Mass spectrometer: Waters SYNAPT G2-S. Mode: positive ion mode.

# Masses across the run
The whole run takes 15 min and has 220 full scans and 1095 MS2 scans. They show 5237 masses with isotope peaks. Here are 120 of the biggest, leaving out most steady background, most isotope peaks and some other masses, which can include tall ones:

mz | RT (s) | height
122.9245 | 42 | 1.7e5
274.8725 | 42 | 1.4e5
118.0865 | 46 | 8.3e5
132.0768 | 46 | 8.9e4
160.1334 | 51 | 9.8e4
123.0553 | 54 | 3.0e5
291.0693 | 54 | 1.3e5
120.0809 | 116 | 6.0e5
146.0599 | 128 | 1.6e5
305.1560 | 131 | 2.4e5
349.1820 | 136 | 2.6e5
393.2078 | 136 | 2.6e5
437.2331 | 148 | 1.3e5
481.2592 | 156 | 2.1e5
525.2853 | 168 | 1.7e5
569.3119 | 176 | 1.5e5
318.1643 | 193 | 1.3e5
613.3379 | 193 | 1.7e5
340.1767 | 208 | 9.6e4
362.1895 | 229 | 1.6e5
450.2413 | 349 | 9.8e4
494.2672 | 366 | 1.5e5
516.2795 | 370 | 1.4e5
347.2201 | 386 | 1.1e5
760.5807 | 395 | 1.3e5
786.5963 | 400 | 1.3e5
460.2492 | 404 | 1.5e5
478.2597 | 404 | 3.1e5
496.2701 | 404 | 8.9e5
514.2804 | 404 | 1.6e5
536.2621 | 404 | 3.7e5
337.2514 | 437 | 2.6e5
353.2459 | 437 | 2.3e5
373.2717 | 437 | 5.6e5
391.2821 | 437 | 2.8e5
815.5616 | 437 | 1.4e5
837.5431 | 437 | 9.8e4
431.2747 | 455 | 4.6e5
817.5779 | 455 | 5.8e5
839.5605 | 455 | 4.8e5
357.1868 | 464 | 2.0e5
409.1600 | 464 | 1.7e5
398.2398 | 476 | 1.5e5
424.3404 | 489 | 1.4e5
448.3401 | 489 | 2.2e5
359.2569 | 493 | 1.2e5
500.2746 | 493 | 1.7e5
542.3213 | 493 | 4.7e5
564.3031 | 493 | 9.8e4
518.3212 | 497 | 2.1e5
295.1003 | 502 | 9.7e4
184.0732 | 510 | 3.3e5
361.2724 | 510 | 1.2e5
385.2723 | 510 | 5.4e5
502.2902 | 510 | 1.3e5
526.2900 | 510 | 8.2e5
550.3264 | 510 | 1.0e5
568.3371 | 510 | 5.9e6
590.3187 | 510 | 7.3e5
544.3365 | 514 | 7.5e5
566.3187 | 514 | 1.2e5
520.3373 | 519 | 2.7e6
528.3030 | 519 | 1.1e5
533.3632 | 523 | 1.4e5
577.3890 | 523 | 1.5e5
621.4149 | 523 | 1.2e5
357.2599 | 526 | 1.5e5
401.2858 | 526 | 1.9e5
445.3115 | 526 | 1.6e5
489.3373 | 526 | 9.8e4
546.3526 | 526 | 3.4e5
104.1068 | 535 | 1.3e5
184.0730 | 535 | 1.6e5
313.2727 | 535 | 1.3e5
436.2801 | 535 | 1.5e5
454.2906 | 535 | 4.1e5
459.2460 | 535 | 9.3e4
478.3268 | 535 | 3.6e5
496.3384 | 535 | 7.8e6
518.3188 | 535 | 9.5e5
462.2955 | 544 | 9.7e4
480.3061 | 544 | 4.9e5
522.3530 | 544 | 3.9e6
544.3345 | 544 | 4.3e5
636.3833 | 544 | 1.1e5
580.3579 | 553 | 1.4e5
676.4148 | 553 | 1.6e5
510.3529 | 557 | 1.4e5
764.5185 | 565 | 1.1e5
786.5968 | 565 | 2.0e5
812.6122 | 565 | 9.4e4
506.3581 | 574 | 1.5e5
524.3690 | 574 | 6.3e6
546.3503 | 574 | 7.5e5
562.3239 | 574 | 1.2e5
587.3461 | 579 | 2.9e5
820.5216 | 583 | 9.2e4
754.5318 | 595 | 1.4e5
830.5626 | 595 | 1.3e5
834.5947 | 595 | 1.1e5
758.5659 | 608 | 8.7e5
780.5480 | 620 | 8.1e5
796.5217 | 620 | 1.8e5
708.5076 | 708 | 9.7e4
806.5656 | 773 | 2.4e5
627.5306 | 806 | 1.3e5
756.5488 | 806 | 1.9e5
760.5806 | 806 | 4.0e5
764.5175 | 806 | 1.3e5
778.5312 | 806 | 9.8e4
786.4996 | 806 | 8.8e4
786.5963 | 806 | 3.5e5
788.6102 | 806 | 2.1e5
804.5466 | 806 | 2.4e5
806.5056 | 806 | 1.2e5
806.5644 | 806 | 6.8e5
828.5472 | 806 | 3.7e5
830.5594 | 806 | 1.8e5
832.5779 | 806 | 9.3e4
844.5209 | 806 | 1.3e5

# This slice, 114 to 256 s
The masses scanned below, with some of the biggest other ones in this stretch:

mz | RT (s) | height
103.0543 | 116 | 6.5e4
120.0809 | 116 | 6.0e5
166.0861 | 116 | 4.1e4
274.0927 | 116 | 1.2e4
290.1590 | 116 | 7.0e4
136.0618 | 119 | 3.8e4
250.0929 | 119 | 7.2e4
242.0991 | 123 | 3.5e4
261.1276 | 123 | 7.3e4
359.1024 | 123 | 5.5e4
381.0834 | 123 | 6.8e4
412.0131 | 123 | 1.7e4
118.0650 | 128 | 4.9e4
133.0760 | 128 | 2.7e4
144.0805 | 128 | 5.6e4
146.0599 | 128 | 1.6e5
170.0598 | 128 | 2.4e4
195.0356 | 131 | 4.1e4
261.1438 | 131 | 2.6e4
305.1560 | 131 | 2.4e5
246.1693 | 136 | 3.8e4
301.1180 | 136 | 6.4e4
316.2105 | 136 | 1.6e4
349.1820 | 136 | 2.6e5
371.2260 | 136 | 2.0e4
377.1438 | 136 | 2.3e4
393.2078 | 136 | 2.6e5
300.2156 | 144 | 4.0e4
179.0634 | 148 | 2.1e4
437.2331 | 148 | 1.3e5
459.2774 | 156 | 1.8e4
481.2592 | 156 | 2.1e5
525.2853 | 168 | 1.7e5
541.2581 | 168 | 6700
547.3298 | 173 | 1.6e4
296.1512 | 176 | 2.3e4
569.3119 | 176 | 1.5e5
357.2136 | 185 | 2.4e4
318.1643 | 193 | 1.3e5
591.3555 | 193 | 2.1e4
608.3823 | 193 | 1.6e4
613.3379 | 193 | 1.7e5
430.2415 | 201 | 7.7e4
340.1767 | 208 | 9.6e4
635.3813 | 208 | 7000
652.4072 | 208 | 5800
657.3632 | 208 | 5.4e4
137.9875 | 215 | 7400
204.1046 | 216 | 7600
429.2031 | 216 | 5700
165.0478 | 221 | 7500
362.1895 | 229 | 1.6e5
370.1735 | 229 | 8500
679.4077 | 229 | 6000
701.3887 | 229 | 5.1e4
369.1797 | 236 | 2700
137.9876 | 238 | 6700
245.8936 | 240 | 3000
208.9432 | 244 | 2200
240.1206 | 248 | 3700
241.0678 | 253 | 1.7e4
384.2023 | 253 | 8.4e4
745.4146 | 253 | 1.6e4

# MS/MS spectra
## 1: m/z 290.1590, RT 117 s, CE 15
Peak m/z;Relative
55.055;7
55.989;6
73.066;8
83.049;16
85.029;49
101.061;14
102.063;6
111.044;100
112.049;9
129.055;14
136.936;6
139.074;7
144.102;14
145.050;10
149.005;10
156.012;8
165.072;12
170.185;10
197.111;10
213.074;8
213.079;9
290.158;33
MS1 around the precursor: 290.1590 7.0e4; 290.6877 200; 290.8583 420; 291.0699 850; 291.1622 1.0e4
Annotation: Assigned ions: 145.050 C6H9O4+, 144.102 C7H14NO2+, 129.055 C6H9O3+, 111.044 C6H7O2+, 85.029 C4H5O2+, 83.049 C5H7O+. Lipid: CAR 6:1;O2 (C13H23NO6, [M+H]+). Only the carbons, unsaturation and extra oxygens of the chain are known.

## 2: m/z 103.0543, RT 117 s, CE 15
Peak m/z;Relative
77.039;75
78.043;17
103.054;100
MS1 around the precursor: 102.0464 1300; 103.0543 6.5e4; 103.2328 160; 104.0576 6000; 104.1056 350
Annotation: Composition C8H7+; not identified further.

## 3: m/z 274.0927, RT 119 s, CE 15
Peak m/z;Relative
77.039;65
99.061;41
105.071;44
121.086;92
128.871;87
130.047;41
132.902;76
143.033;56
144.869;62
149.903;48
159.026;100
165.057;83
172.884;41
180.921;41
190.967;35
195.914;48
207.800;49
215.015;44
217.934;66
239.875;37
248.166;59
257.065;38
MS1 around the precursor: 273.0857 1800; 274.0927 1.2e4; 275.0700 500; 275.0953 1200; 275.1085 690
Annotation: No annotation.

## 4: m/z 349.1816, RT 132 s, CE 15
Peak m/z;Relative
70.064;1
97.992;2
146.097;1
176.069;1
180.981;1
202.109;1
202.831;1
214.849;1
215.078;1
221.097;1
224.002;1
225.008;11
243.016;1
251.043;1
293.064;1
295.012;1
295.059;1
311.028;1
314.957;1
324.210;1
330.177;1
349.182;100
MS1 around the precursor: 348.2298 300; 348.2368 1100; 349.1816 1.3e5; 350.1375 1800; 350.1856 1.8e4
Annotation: Best ion formula, uncertain: C14H30NaO8+. This ion alone may not settle the call.

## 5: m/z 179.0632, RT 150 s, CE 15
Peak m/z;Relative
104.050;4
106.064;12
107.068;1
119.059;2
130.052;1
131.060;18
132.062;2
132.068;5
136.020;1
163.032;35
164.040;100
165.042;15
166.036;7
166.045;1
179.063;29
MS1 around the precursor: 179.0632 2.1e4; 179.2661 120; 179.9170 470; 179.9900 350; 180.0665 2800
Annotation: Best ion formula, uncertain: C9H11N2S+.
Structure candidates for C9H10N2S [M+H]+, most likely first:
- 6-methyl-2-methylsulfanyl-1H-benzimidazole, CSc1nc2ccc(C)cc2[nH]1, p=10%
- none of these, p=90%

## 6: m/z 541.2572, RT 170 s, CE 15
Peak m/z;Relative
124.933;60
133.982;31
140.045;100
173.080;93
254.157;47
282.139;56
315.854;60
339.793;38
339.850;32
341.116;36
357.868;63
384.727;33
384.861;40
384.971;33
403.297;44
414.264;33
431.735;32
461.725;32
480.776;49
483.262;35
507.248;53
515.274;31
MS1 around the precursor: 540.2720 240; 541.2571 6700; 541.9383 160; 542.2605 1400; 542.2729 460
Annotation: Best ion formula, uncertain: C22H46KO12+. This ion alone may not settle the call. Much of the strong signal is not assigned to this ion.

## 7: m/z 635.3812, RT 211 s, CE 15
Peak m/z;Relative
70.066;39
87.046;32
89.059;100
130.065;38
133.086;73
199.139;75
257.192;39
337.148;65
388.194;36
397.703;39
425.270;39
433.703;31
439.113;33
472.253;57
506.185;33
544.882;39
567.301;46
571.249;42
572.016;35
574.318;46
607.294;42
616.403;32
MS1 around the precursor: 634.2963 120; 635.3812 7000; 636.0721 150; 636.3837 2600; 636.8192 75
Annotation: Not annotated.

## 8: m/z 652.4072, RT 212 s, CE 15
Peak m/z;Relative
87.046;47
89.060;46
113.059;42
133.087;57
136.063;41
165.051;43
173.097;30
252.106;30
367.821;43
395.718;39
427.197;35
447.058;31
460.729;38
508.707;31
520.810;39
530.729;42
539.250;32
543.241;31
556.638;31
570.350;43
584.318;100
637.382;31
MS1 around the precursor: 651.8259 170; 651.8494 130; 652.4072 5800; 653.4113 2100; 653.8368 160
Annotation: Best ion formula, uncertain: C28H62NO15+. A better scan would help confirm this. Much of the strong signal is not assigned to this ion.

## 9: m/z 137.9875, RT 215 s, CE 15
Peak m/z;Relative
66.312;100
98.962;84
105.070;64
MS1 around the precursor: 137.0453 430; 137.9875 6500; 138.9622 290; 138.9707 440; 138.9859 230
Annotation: Likely inorganic or metal-containing ion. A better scan would help confirm this.

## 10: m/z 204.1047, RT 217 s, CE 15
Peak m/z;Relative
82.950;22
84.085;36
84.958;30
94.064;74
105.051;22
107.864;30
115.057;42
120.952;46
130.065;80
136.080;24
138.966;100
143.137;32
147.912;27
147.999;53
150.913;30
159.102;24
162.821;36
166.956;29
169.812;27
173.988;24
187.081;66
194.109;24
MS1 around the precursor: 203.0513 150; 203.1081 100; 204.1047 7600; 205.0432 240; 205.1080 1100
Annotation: Not annotated.

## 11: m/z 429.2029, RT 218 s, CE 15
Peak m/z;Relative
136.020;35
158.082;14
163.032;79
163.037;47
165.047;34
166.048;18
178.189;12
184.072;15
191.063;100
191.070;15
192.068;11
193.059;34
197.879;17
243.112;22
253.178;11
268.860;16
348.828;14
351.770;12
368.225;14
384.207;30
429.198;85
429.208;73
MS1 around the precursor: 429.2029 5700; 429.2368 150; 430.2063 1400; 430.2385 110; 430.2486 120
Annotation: Unknown.

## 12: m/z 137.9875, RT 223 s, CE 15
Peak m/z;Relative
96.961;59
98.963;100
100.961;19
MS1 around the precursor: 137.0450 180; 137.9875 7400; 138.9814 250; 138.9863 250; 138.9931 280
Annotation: Likely inorganic or metal-containing ion. A better scan would help confirm this.

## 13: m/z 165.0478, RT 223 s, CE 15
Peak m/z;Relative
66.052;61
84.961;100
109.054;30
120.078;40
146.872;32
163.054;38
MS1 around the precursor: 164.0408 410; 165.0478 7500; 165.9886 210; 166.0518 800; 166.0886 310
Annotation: Best ion formula, uncertain: C8H9N2S+. A better scan would help confirm this. Much of the strong signal is not assigned to this ion.

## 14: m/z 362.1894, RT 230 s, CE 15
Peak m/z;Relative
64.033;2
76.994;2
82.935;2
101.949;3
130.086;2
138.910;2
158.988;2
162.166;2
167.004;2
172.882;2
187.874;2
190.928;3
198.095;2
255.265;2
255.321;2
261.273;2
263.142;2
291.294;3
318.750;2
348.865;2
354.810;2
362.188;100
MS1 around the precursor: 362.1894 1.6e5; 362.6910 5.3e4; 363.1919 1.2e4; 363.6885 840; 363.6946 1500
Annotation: Likely multiply charged ion. This ion alone may not settle the call.

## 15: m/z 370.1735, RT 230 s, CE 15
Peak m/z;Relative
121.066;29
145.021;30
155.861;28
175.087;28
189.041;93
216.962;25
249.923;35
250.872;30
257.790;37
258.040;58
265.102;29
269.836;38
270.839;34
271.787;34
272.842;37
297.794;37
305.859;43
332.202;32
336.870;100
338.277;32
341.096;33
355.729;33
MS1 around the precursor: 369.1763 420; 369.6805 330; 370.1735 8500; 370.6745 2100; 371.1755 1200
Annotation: Likely multiply charged ion. This ion alone may not settle the call.

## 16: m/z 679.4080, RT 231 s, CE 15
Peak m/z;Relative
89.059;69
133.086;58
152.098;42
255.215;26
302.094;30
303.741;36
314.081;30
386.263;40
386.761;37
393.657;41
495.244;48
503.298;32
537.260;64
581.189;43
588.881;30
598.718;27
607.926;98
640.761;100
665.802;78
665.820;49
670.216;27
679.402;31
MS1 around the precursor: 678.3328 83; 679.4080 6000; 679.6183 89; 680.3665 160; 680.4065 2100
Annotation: Best ion formula, uncertain: C30H63O16+. A better scan would help confirm this. Much of the strong signal is not assigned to this ion.

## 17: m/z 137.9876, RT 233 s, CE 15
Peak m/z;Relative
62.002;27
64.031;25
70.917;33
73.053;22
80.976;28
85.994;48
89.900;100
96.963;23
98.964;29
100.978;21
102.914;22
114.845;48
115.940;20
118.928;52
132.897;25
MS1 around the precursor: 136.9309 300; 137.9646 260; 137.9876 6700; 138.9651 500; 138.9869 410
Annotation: Likely inorganic or metal-containing ion. A better scan would help confirm this.

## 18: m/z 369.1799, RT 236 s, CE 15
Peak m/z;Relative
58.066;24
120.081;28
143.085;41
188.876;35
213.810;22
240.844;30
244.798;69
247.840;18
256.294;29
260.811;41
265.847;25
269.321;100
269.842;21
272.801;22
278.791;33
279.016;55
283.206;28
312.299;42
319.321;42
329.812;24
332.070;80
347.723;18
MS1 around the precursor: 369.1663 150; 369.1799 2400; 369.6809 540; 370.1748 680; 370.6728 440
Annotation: No annotation.

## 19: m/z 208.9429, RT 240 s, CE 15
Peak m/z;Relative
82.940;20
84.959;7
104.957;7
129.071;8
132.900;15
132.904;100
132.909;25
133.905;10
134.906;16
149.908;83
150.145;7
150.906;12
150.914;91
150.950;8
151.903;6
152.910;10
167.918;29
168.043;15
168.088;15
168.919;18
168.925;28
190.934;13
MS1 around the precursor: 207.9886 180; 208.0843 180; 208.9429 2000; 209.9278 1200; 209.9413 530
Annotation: Likely inorganic or metal-containing ion. A better scan would help confirm this.

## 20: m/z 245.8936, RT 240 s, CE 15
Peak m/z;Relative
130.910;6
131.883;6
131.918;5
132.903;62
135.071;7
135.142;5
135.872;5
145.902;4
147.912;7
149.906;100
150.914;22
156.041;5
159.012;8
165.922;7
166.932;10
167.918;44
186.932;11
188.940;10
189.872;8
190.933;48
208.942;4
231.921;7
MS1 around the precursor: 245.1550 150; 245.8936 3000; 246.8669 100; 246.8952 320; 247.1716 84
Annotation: Likely inorganic or metal-containing ion.

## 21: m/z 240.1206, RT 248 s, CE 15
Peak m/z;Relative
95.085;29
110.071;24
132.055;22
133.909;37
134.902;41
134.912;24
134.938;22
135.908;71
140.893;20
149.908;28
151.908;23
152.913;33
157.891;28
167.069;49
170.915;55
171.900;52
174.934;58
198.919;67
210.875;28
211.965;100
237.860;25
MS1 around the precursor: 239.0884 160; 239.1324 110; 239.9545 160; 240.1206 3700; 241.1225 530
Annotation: No confident match or formula.

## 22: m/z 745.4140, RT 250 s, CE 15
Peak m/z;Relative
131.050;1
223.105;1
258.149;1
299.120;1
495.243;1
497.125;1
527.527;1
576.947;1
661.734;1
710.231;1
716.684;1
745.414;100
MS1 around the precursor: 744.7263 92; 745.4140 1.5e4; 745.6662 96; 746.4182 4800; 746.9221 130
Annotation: Best ion formula, uncertain: C32H66NaO17+. This ion alone may not settle the call.

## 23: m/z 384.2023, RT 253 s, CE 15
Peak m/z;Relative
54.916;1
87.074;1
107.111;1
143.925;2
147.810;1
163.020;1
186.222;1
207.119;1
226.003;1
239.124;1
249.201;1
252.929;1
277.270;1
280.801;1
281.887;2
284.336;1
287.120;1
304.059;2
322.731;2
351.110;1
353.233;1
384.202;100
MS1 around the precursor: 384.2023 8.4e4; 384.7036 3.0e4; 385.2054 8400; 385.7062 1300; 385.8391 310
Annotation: Likely multiply charged ion. This ion alone may not settle the call.

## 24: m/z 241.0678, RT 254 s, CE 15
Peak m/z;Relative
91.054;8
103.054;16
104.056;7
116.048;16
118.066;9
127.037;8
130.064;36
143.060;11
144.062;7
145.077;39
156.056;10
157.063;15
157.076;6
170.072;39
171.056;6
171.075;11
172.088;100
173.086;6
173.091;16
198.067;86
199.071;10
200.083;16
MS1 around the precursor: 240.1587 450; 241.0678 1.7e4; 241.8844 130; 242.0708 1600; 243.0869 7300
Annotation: No annotation.

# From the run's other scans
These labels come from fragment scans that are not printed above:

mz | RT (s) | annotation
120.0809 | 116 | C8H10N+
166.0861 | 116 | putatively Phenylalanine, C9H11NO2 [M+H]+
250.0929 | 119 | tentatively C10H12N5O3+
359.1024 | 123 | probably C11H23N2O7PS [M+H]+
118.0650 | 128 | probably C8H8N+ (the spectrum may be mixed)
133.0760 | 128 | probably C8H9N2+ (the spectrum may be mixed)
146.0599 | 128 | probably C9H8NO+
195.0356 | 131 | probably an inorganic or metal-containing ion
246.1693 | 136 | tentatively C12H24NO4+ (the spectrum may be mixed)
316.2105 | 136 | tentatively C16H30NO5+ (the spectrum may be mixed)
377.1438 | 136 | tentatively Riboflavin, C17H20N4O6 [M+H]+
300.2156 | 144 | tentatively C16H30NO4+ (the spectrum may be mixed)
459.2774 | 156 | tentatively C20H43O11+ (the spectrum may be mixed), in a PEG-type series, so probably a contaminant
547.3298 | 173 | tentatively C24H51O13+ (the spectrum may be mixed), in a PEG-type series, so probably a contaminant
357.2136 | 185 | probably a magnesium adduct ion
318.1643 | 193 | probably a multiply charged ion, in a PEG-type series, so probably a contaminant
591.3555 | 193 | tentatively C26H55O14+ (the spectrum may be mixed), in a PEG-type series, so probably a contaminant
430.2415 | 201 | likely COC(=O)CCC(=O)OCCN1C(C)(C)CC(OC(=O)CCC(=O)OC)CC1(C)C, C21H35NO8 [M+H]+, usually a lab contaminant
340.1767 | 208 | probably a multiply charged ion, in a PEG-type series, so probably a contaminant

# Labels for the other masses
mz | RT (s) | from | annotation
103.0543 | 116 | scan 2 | C8H7+
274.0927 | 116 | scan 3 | not assigned
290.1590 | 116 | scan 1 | CAR 6:1;O2, C13H23NO6 [M+H]+
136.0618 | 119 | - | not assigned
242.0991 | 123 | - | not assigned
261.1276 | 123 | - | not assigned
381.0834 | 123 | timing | probably [M+Na]+ of the molecule that gives 359.1024 (C11H23N2O7PS)
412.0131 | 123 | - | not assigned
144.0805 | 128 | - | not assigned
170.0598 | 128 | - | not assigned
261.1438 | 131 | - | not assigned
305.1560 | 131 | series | likely a PEG-type polymer or detergent, one of a series 44.026 Da apart in neutral mass
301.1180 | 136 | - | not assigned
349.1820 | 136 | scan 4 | tentatively C14H30NaO8+, in a PEG-type series, so probably a contaminant
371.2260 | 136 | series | likely a PEG-type polymer or detergent, one of a series 44.026 Da apart in neutral mass
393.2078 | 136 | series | likely a PEG-type polymer or detergent, one of a series 44.026 Da apart in neutral mass
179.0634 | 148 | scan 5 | tentatively C9H11N2S+
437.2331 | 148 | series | likely a PEG-type polymer or detergent, one of a series 44.026 Da apart in neutral mass
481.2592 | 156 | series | likely a PEG-type polymer or detergent, one of a series 44.026 Da apart in neutral mass
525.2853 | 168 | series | likely a PEG-type polymer or detergent, one of a series 44.026 Da apart in neutral mass
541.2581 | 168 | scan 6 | tentatively C22H46KO12+ (the spectrum may be mixed)
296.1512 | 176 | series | likely a PEG-type polymer or detergent, one of a series 44.026 Da apart in neutral mass
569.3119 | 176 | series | likely a PEG-type polymer or detergent, one of a series 44.026 Da apart in neutral mass
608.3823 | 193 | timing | probably [M+NH4]+ of the molecule that gives 591.3555 (tentatively C26H54O14), in a PEG-type series, so probably a contaminant
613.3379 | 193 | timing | probably [M+Na]+ of the molecule that gives 591.3555 (tentatively C26H54O14), in a PEG-type series, so probably a contaminant
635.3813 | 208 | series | likely a PEG-type polymer or detergent, one of a series 44.026 Da apart in neutral mass
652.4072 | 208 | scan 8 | tentatively C28H62NO15+ (the spectrum may be mixed), in a PEG-type series, so probably a contaminant
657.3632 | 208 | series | likely a PEG-type polymer or detergent, one of a series 44.026 Da apart in neutral mass
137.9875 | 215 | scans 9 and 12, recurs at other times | probably an inorganic or metal-containing ion (perhaps background, or a peak's tail)
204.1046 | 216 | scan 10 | not assigned
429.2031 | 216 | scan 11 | not assigned
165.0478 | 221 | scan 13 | tentatively C8H9N2S+ (the spectrum may be mixed)
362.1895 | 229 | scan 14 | probably a multiply charged ion, in a PEG-type series, so probably a contaminant
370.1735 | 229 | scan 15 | probably a multiply charged ion
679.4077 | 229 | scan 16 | tentatively C30H63O16+ (the spectrum may be mixed), in a PEG-type series, so probably a contaminant
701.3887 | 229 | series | likely a PEG-type polymer or detergent, one of a series 44.026 Da apart in neutral mass
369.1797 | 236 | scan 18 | not assigned
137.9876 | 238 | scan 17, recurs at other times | probably an inorganic or metal-containing ion (perhaps background, or a peak's tail)
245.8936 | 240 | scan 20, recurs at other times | probably an inorganic or metal-containing ion (perhaps background, or a peak's tail)
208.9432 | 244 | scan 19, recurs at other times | probably an inorganic or metal-containing ion (perhaps background, or a peak's tail)
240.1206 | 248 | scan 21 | not assigned
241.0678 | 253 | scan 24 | not assigned
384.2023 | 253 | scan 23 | probably a multiply charged ion, in a PEG-type series, so probably a contaminant
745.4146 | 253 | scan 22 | tentatively C32H66NaO17+, in a PEG-type series, so probably a contaminant

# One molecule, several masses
- At 123 s, 2 masses probably come from one molecule, C11H23N2O7PS: 359.1024 [M+H]+ and 381.0834 [M+Na]+.
- At 193 s, 3 masses probably come from one molecule, C26H54O14, in a PEG-type series, so probably a contaminant: 591.3555 [M+H]+, 613.3379 [M+Na]+ and 608.3823 [M+NH4]+.